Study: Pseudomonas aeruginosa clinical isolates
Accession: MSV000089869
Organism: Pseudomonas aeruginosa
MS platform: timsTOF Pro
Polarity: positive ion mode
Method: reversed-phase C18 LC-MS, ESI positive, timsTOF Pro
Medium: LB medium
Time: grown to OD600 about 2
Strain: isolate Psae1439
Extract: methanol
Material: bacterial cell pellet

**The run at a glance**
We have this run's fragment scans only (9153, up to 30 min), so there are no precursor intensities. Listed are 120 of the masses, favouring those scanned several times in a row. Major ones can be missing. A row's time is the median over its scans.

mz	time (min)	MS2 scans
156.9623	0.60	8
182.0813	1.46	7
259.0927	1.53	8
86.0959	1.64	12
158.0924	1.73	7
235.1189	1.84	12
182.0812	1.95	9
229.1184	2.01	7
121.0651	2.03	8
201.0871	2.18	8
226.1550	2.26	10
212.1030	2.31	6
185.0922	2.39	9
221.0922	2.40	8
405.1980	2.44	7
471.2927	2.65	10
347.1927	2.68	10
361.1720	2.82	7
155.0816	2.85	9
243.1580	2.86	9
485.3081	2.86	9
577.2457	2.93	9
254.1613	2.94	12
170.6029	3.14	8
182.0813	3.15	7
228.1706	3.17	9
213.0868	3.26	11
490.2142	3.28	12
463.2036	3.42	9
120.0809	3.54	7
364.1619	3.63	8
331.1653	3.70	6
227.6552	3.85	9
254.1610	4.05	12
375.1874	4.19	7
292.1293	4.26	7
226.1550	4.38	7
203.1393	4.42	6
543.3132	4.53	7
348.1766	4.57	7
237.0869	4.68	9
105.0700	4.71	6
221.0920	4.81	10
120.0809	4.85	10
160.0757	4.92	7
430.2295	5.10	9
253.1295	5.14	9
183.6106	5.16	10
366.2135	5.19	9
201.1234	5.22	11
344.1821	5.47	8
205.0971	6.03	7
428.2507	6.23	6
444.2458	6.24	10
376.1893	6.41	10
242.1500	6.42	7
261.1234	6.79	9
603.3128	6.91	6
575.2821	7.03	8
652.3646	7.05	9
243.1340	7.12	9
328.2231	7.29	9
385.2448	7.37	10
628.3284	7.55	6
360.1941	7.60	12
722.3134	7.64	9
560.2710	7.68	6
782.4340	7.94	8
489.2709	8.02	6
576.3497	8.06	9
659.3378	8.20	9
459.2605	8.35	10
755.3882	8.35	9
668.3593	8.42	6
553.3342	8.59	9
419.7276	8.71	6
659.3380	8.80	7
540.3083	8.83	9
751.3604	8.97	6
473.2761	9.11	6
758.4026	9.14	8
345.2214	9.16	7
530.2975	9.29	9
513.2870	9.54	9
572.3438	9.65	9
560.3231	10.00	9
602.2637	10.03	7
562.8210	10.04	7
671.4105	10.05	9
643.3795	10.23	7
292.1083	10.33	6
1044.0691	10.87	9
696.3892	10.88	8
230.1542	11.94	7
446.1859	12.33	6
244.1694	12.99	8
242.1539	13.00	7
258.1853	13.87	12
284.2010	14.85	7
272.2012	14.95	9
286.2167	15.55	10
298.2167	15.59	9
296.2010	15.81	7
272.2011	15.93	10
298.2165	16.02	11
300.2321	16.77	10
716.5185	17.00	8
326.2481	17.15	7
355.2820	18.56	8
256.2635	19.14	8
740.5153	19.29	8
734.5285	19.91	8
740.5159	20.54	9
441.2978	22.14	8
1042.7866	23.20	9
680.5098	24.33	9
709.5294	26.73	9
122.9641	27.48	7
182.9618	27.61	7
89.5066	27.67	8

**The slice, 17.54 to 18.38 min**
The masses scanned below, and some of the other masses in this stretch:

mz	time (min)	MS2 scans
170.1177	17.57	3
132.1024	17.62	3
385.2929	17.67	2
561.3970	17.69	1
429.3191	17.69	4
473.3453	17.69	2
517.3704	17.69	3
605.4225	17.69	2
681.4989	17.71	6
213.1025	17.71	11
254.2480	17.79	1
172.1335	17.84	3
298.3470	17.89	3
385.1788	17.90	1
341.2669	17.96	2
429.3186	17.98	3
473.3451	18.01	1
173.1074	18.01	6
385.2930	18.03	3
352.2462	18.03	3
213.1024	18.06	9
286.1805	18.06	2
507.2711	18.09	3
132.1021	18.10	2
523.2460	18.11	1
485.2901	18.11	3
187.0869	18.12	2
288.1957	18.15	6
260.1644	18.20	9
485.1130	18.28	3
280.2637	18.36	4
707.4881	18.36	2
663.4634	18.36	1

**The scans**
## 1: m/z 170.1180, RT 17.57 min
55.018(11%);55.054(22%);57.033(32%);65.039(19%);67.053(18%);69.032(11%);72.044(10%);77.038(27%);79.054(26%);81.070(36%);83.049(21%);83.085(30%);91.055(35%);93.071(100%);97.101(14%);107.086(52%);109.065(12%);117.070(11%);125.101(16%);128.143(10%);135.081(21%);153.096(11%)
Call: Ion formula C9H16NO2+; adduct and structure open.
Fragment ions:
  55.018 C3H3O+ (loss of C6H13NO)
  55.054 C4H7+ (loss of C5H9NO2)
  57.033 C3H5O+ (loss of C6H11NO)
  65.039 C5H5+ (loss of C4H11NO2)
  72.044 C3H6NO+ (loss of C6H10O)
  79.054 C6H7+ (loss of C3H9NO2)
  81.070 C6H9+ (loss of C3H7NO2)
  83.049 C5H7O+ (loss of C4H9NO)
  83.085 C6H11+ (loss of C3H5NO2)
  91.055 C7H7+
  93.071 C7H9+ (loss of C2H7NO2)
  97.101 C7H13+ (loss of C2H3NO2)
  107.086 C8H11+ (loss of CH5NO2)
  109.065 C7H9O+ (loss of C2H7NO)
  117.070 C9H9+ (loss of 2 H2O + NH3)
  135.081 C9H11O+ (loss of H2O + NH3)

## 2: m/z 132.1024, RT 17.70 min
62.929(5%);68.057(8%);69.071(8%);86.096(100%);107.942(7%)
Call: Likely formula C6H13NO2 ([M+H]+, ion C6H14NO2+).
Fragment ions:
  69.071 C5H9+ (loss of CH5NO2)
  86.096 C5H12N+ (loss of CH2O2)
Candidates for C6H13NO2 [M+H]+, with the chance of each:
  Leucine, CC(C)CC(N)C(=O)O, p=0.37
  Norleucine, CCCCC(N)C(=O)O, p=0.05
  none of these, p=0.58

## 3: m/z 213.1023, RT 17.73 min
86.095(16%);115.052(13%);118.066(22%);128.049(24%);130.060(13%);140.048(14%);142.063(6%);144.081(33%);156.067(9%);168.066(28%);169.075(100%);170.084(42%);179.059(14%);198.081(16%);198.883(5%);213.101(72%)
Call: Likely formula C13H12N2O ([M+H]+, ion C13H13N2O+).
Fragment ions:
  118.066 C8H8N+ (loss of C5H5NO)
  128.049 C9H6N+ (loss of C4H7NO)
  144.081 C10H10N+ (loss of C3H3NO)
  169.075 C11H9N2+ (loss of C2H4O)
  170.084 C11H10N2+•
  213.101 precursor
Candidates for C13H12N2O [M+H]+, with the chance of each:
  Harmine, COc1ccc2c(c1)[nH]c1c(C)nccc12, p=0.11
  6-Methoxyharman, COc1ccc2[nH]c3c(C)nccc3c2c1, p=0.04
  7-methoxy-1-methyl-2H-pyrido[3,4-b]indole, COc1ccc2c3cc[nH]c(C)c-3nc2c1, p=0.04
  none of these, p=0.81

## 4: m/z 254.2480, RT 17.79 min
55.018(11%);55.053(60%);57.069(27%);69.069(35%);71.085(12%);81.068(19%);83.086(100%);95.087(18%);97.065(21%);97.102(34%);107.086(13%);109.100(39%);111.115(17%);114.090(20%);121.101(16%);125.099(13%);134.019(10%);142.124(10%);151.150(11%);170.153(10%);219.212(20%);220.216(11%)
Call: Ion formula C16H32NO+; adduct and structure open. A better scan would help confirm this.
Fragment ions:
  55.018 C3H3O+ (loss of C13H29N)
  55.053 C4H7+ (loss of C12H25NO)
  57.069 C4H9+ (loss of C12H23NO)
  71.085 C5H11+ (loss of C11H21NO)
  83.086 C6H11+ (loss of C10H21NO)
  97.065 C6H9O+ (loss of C10H23N)
  97.102 C7H13+ (loss of C9H19NO)
  107.086 C8H11+
  109.100 C8H13+ (loss of C8H19NO)
  121.101 C9H13+

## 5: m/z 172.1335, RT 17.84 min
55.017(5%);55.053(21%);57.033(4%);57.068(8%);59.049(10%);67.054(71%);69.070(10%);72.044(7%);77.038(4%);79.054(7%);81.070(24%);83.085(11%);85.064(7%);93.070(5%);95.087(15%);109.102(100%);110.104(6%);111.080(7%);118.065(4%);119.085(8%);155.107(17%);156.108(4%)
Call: Ion formula C9H18NO2+; adduct and structure open.
Fragment ions:
  55.053 C4H7+ (loss of C5H11NO2)
  57.033 C3H5O+ (loss of C6H13NO)
  59.049 C3H7O+ (loss of C6H11NO)
  67.054 C5H7+ (loss of C4H11NO2)
  69.070 C5H9+ (loss of C4H9NO2)
  79.054 C6H7+
  81.070 C6H9+ (loss of C3H9NO2)
  83.085 C6H11+ (loss of C3H7NO2)
  85.064 C5H9O+ (loss of C4H9NO)
  93.070 C7H9+
  109.102 C8H13+ (loss of CH5NO2)
  111.080 C7H11O+ (loss of C2H7NO)
  155.107 C9H15O2+ (loss of NH3)

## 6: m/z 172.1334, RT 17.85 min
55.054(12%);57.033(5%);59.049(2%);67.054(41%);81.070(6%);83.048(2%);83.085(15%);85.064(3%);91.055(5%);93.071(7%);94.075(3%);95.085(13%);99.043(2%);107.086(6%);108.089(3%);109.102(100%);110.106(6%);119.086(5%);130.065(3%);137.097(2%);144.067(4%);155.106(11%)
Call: Ion formula C9H18NO2+; adduct and structure open.
Fragment ions:
  55.054 C4H7+ (loss of C5H11NO2)
  57.033 C3H5O+ (loss of C6H13NO)
  67.054 C5H7+ (loss of C4H11NO2)
  81.070 C6H9+ (loss of C3H9NO2)
  83.085 C6H11+ (loss of C3H7NO2)
  91.055 C7H7+
  93.071 C7H9+
  95.085 C7H11+ (loss of C2H7NO2)
  107.086 C8H11+
  109.102 C8H13+ (loss of CH5NO2)
  119.086 C9H11+ (loss of 2 H2O + NH3)
  155.106 C9H15O2+ (loss of NH3)

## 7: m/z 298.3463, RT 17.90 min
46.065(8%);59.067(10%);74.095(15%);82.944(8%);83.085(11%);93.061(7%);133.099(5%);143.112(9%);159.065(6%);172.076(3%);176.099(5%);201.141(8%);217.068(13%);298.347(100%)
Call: Ion formula C20H44N+; adduct and structure open. A better scan would help confirm this.

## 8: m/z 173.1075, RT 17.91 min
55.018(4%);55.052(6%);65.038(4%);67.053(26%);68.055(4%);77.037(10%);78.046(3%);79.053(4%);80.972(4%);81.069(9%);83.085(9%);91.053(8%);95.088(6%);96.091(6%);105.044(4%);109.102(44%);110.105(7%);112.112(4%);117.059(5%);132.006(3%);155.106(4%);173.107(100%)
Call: Ion formula probably C11H13N2+. A better scan would help confirm this.

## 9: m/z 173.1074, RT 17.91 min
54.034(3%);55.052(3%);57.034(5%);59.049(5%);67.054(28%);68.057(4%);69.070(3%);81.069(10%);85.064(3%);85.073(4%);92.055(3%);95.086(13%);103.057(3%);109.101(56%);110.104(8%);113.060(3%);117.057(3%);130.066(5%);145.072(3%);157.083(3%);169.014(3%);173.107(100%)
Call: Ion formula C11H13N2+; adduct and structure open. A better scan would help confirm this.

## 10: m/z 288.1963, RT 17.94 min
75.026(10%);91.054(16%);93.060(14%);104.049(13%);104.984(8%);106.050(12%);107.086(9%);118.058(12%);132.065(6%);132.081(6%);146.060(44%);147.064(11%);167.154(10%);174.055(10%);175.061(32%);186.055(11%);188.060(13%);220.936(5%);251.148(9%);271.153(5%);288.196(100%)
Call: Ion formula probably C18H26NO2+.

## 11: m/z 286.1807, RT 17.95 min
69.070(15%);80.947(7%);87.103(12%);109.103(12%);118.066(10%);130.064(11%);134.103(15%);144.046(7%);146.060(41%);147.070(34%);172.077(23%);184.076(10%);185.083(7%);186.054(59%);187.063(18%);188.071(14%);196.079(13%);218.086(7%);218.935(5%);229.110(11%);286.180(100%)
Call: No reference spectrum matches. Formula: undetermined. Small ions: 118.066 C8H8N+, 69.070 C5H9+.

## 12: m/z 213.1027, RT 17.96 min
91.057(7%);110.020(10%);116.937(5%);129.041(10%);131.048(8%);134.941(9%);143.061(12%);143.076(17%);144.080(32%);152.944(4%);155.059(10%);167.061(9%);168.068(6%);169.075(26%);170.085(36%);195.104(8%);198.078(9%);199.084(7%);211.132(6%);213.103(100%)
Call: Likely formula C13H12N2O ([M+H]+, ion C13H13N2O+).

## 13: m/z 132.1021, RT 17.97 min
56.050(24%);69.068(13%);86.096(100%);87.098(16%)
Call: Tentatively Isoleucine, CCC(C)C(N)C(=O)O or a related isomer (C6H13NO2, [M+H]+).
Fragment ions:
  56.050 C3H6N+ (loss of C3H8O2)
  86.096 C5H12N+ (loss of CH2O2)

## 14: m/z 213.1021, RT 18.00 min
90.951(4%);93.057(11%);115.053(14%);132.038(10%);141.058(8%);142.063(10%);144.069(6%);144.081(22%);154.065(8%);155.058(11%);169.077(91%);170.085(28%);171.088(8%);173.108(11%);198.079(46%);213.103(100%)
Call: [M+H]+ of C13H12N2O, probably Harmine, COc1ccc2c(c1)[nH]c1c(C)nccc12.
Fragment ions:
  93.057 C6H7N+•
  115.053 C9H7+ (loss of C4H6N2O)
  144.081 C10H10N+ (loss of C3H3NO)
  154.065 C11H8N+ (loss of C2H5NO)
  170.085 C11H10N2+•
  198.079 C12H10N2O+•
  213.103 precursor
Candidates for C13H12N2O [M+H]+, with the chance of each:
  Harmine, COc1ccc2c(c1)[nH]c1c(C)nccc12, p=0.85
  none of these, p=0.15

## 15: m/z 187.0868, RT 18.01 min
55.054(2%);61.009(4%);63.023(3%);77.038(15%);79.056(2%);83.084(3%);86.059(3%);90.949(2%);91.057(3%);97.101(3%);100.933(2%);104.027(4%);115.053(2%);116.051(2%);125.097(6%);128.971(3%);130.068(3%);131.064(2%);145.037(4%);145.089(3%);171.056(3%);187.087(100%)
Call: Likely formula C11H10N2O ([M+H]+, ion C11H11N2O+).

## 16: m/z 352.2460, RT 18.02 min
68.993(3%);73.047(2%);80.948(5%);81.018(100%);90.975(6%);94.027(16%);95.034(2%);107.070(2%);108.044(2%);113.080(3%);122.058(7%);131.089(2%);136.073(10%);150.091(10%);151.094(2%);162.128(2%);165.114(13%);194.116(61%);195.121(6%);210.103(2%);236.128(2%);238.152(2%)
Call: Likely formula C18H35NO4 ([M+Na]+, ion C18H35NNaO4+).
Fragment ions:
  94.027 C3H5NNaO+
  122.058 C5H9NNaO+
  136.073 C6H11NNaO+
  150.091 C9H12NO+
  165.114 C10H15NO+•
  194.116 C9H17NNaO2+ (loss of C9H18O2)
Candidates for C18H35NO4 [M+Na]+, with the chance of each:
  CCCCCCCCC1OOC(CCCCCCCC(N)=O)O1 (in silico), p=0.19
  none of these, p=0.81

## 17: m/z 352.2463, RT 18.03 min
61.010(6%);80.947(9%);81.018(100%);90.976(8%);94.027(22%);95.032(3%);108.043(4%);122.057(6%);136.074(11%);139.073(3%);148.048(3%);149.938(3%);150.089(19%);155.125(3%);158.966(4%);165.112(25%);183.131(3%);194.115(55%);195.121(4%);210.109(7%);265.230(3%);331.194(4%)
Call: Likely formula C18H35NO4 ([M+Na]+, ion C18H35NNaO4+).
Fragment ions:
  94.027 C3H5NNaO+
  108.043 C4H7NNaO+
  122.057 C5H9NNaO+
  136.074 C6H11NNaO+
  150.089 C7H13NNaO+
  165.112 C7H17O4+ (loss of C11H18NNa)
  194.115 C9H17NNaO2+ (loss of C9H18O2)
  210.109 C9H17NNaO3+ (loss of C9H18O)
Candidates for C18H35NO4 [M+Na]+, with the chance of each:
  CCCCCCCCC1OOC(CCCCCCCC(N)=O)O1 (in silico), p=0.19
  none of these, p=0.81

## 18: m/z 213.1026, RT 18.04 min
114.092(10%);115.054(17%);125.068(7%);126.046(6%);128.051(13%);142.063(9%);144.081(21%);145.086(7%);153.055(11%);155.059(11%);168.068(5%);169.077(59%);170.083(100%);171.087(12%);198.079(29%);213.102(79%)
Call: Harmine, C13H12N2O, [M+H]+, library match (level 2). SMILES COc1ccc2c(c1)[nH]c1c(C)nccc12.
Fragment ions:
  115.054 C9H7+ (loss of C4H6N2O)
  144.081 C10H10N+ (loss of C3H3NO)
  170.083 C11H10N2+•
  198.079 C12H10N2O+•
  213.102 precursor

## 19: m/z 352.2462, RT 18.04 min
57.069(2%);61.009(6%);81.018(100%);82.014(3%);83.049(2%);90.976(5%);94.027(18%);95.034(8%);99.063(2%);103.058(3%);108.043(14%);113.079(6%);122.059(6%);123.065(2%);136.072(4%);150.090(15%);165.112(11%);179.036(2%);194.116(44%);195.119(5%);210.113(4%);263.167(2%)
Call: Likely formula C18H35NO4 ([M+Na]+, ion C18H35NNaO4+).
Fragment ions:
  94.027 C3H5NNaO+
  95.034 C2H7O4+
  108.043 C4H7NNaO+
  136.072 C6H11NNaO+
  165.112 C7H17O4+ (loss of C11H18NNa)
  194.116 C9H17NNaO2+ (loss of C9H18O2)
Candidates for C18H35NO4 [M+Na]+, with the chance of each:
  CCCCCCCCC1OOC(CCCCCCCC(N)=O)O1 (in silico), p=0.19
  none of these, p=0.81

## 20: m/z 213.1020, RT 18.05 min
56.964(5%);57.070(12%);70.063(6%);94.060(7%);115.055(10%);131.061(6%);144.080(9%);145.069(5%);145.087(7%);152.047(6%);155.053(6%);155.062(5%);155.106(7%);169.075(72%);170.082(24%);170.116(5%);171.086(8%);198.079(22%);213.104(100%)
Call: Ion formula C13H13N2O+; adduct and structure open. A better scan would help confirm this.

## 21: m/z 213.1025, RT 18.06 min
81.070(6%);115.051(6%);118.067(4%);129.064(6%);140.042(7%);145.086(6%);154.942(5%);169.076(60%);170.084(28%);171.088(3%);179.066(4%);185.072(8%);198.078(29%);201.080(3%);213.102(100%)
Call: Likely formula C13H12N2O ([M+H]+, ion C13H13N2O+). A better scan would help confirm this.
Fragment ions:
  81.070 C6H9+ (loss of C7H4N2O)
  169.076 C11H9N2+ (loss of C2H4O)
  170.084 C11H10N2+•
  198.078 C12H10N2O+•
  213.102 precursor
Candidates for C13H12N2O [M+H]+, with the chance of each:
  Harmine, COc1ccc2c(c1)[nH]c1c(C)nccc12, p=0.39
  6-Methoxyharman, COc1ccc2[nH]c3c(C)nccc3c2c1, p=0.14
  none of these, p=0.47

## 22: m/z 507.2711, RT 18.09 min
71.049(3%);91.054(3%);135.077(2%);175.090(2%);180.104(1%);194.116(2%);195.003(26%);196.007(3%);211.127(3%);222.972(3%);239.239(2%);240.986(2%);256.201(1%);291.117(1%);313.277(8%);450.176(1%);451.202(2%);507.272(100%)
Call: Tentatively the lipid LPG 16:0 (C22H45O9P, [M+Na]+). A better scan would help confirm this.
Fragment ions:
  71.049 C4H7O+
  91.054 C7H7+
  195.003 C3H9NaO6P+
  507.272 precursor

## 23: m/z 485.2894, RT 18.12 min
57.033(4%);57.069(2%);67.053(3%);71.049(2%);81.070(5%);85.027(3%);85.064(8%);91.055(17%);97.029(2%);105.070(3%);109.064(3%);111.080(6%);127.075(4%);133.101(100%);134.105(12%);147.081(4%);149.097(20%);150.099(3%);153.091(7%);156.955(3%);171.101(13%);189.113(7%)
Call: Comes out with scan 22, and together they fit one molecule, C22H45O9P, as [M+Na]+ there and [M+H]+ here. From this scan alone: [M+H]+ of C29H40O6, probably CCCc1ccc(C2OC(C(O)CO)C3OC(c4ccc(CCC)cc4)OC(CCC)C3O2)cc1.
Fragment ions:
  81.070 C6H9+
  91.055 C7H7+ benzyl/tropylium
  111.080 C7H11O+
  133.101 C10H13+
  147.081 C10H11O+
  149.097 C10H13O+
  153.091 C9H13O2+
  171.101 C9H15O3+
  189.113 C9H17O4+
Candidates for C29H40O6 [M+H]+, with the chance of each:
  CCCc1ccc(C2OC(C(O)CO)C3OC(c4ccc(CCC)cc4)OC(CCC)C3O2)cc1, p=0.73
  none of these, p=0.27

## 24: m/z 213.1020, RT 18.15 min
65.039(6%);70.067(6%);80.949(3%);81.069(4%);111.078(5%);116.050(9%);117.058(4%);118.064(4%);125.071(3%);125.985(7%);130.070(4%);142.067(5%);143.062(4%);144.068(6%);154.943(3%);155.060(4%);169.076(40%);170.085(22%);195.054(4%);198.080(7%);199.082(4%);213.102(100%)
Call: Likely formula C13H12N2O ([M+H]+, ion C13H13N2O+).
Fragment ions:
  65.039 C5H5+ (loss of C8H8N2O)
  81.069 C6H9+ (loss of C7H4N2O)
  116.050 C8H6N+ (loss of C5H7NO)
  117.058 C8H7N+•
  125.071 C6H9N2O+ (loss of C7H4)
  144.068 C9H8N2+•
  155.060 C10H7N2+ (loss of C3H6O)
  169.076 C11H9N2+ (loss of C2H4O)
  198.080 C12H10N2O+•
  213.102 precursor
Candidates for C13H12N2O [M+H]+, with the chance of each:
  Harmine, COc1ccc2c(c1)[nH]c1c(C)nccc12, p=0.43
  6-Methoxyharman, COc1ccc2[nH]c3c(C)nccc3c2c1, p=0.09
  none of these, p=0.48

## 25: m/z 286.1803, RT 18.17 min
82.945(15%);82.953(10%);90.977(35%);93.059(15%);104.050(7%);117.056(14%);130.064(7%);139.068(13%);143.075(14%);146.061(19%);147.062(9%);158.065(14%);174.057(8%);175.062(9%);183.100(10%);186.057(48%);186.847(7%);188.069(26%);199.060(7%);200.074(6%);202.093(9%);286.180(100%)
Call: Ion formula probably C18H24NO2+. This spectrum alone may not be enough to confirm it. Some main peaks are unassigned, so the spectrum may be mixed.

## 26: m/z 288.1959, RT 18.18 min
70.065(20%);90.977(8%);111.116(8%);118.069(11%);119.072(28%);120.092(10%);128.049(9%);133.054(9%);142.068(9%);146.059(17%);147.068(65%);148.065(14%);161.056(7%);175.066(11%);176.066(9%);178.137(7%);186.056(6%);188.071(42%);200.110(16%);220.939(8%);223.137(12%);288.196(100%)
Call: Ion formula C18H26NO2+; adduct and structure open.
Fragment ions:
  70.065 C4H8N+
  111.116 C8H15+ (loss of C10H11NO2)
  128.049 C9H6N+ (loss of C9H20O2)
  146.059 C9H8NO+ (loss of C9H18O)
  147.068 C9H9NO+•
  188.071 C11H10NO2+ (loss of C7H16)
  223.137 C16H17N+•
  288.196 precursor

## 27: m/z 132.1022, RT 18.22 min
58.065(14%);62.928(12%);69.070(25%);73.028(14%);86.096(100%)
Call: Likely formula C6H13NO2 ([M+H]+, ion C6H14NO2+).
Fragment ions:
  58.065 C3H8N+ (loss of C3H6O2)
  69.070 C5H9+ (loss of CH5NO2)
  73.028 C3H5O2+ (loss of C3H9N)
  86.096 C5H12N+ (loss of CH2O2)

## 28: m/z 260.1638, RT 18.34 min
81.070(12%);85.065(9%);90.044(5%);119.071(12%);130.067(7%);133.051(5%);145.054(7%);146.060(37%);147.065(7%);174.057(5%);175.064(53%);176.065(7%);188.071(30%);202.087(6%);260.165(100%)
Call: C16H21NO2, [M+H]+: 2-heptyl-3-hydroxy-4(1H)-Quinolone or an isomer (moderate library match). CCCCCCCc1[nH]c2ccccc2c(=O)c1O.
Fragment ions:
  146.060 C9H8NO+ (loss of C7H14O)
  175.064 C10H9NO2+•
  188.071 C11H10NO2+ (loss of C5H12)
  202.087 C12H12NO2+ (loss of C4H10)
  260.165 precursor

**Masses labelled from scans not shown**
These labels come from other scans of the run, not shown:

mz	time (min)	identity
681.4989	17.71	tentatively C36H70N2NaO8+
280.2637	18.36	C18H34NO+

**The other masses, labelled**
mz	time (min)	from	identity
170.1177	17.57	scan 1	C9H16NO2+
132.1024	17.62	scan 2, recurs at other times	probably C6H13NO2 [M+H]+ (perhaps background, or a peak's tail)
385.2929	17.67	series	probably a PEG-type polymer or detergent, one of a series with steps of C2H4O
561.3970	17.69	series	probably a PEG-type polymer or detergent, one of a series with steps of C2H4O
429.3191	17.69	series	probably a PEG-type polymer or detergent, one of a series with steps of C2H4O
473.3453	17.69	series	probably a PEG-type polymer or detergent, one of a series with steps of C2H4O
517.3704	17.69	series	probably a PEG-type polymer or detergent, one of a series with steps of C2H4O
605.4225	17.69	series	probably a PEG-type polymer or detergent, one of a series with steps of C2H4O
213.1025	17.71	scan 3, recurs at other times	probably C13H12N2O [M+H]+ (perhaps background, or a peak's tail)
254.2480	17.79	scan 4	probably C16H32NO+
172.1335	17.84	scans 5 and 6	C9H18NO2+
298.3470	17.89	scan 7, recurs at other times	probably C20H44N+ (perhaps background, or a peak's tail)
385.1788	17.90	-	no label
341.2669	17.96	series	probably a PEG-type polymer or detergent, one of a series with steps of C2H4O
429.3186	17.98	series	probably a PEG-type polymer or detergent, one of a series with steps of C2H4O
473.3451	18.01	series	probably a PEG-type polymer or detergent, one of a series with steps of C2H4O
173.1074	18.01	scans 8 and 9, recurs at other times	tentatively C11H13N2+ (perhaps background, or a peak's tail)
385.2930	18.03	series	probably a PEG-type polymer or detergent, one of a series with steps of C2H4O
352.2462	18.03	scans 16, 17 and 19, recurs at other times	probably C18H35NO4 [M+Na]+ (perhaps background, or a peak's tail)
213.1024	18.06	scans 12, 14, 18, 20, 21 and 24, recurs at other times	likely Harmine, C13H12N2O [M+H]+ (perhaps background, or a peak's tail)
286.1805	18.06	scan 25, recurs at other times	tentatively C18H24NO2+ (the spectrum may be mixed) (perhaps background, or a peak's tail)
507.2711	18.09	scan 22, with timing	tentatively LPG 16:0, C22H45O9P [M+Na]+, though it may just be [M+Na]+ of the molecule that gives 485.2901 (C29H40O6)
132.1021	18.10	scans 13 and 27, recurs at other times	tentatively Isoleucine or an isomer, C6H13NO2 [M+H]+ (perhaps background, or a peak's tail)
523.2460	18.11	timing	probably [M+K]+ of the molecule that gives 485.2901 (C29H40O6)
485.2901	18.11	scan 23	likely CCCc1ccc(C2OC(C(O)CO)C3OC(c4ccc(CCC)cc4)OC(CCC)C3O2)cc1, C29H40O6 [M+H]+
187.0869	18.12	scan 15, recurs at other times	probably C11H10N2O [M+H]+ (perhaps background, or a peak's tail)
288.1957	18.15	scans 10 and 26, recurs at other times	tentatively C18H26NO2+ (perhaps background, or a peak's tail)
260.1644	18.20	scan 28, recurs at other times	tentatively 2-heptyl-3-hydroxy-4(1H)-Quinolone or an isomer, C16H21NO2 [M+H]+ (perhaps background, or a peak's tail)
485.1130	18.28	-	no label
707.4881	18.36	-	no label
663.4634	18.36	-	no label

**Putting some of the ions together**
- At 18.11 min, 2 masses probably come from one molecule, likely CCCc1ccc(C2OC(C(O)CO)C3OC(c4ccc(CCC)cc4)OC(CCC)C3O2)cc1 (C29H40O6): 485.2901 [M+H]+ and 523.2460 [M+K]+.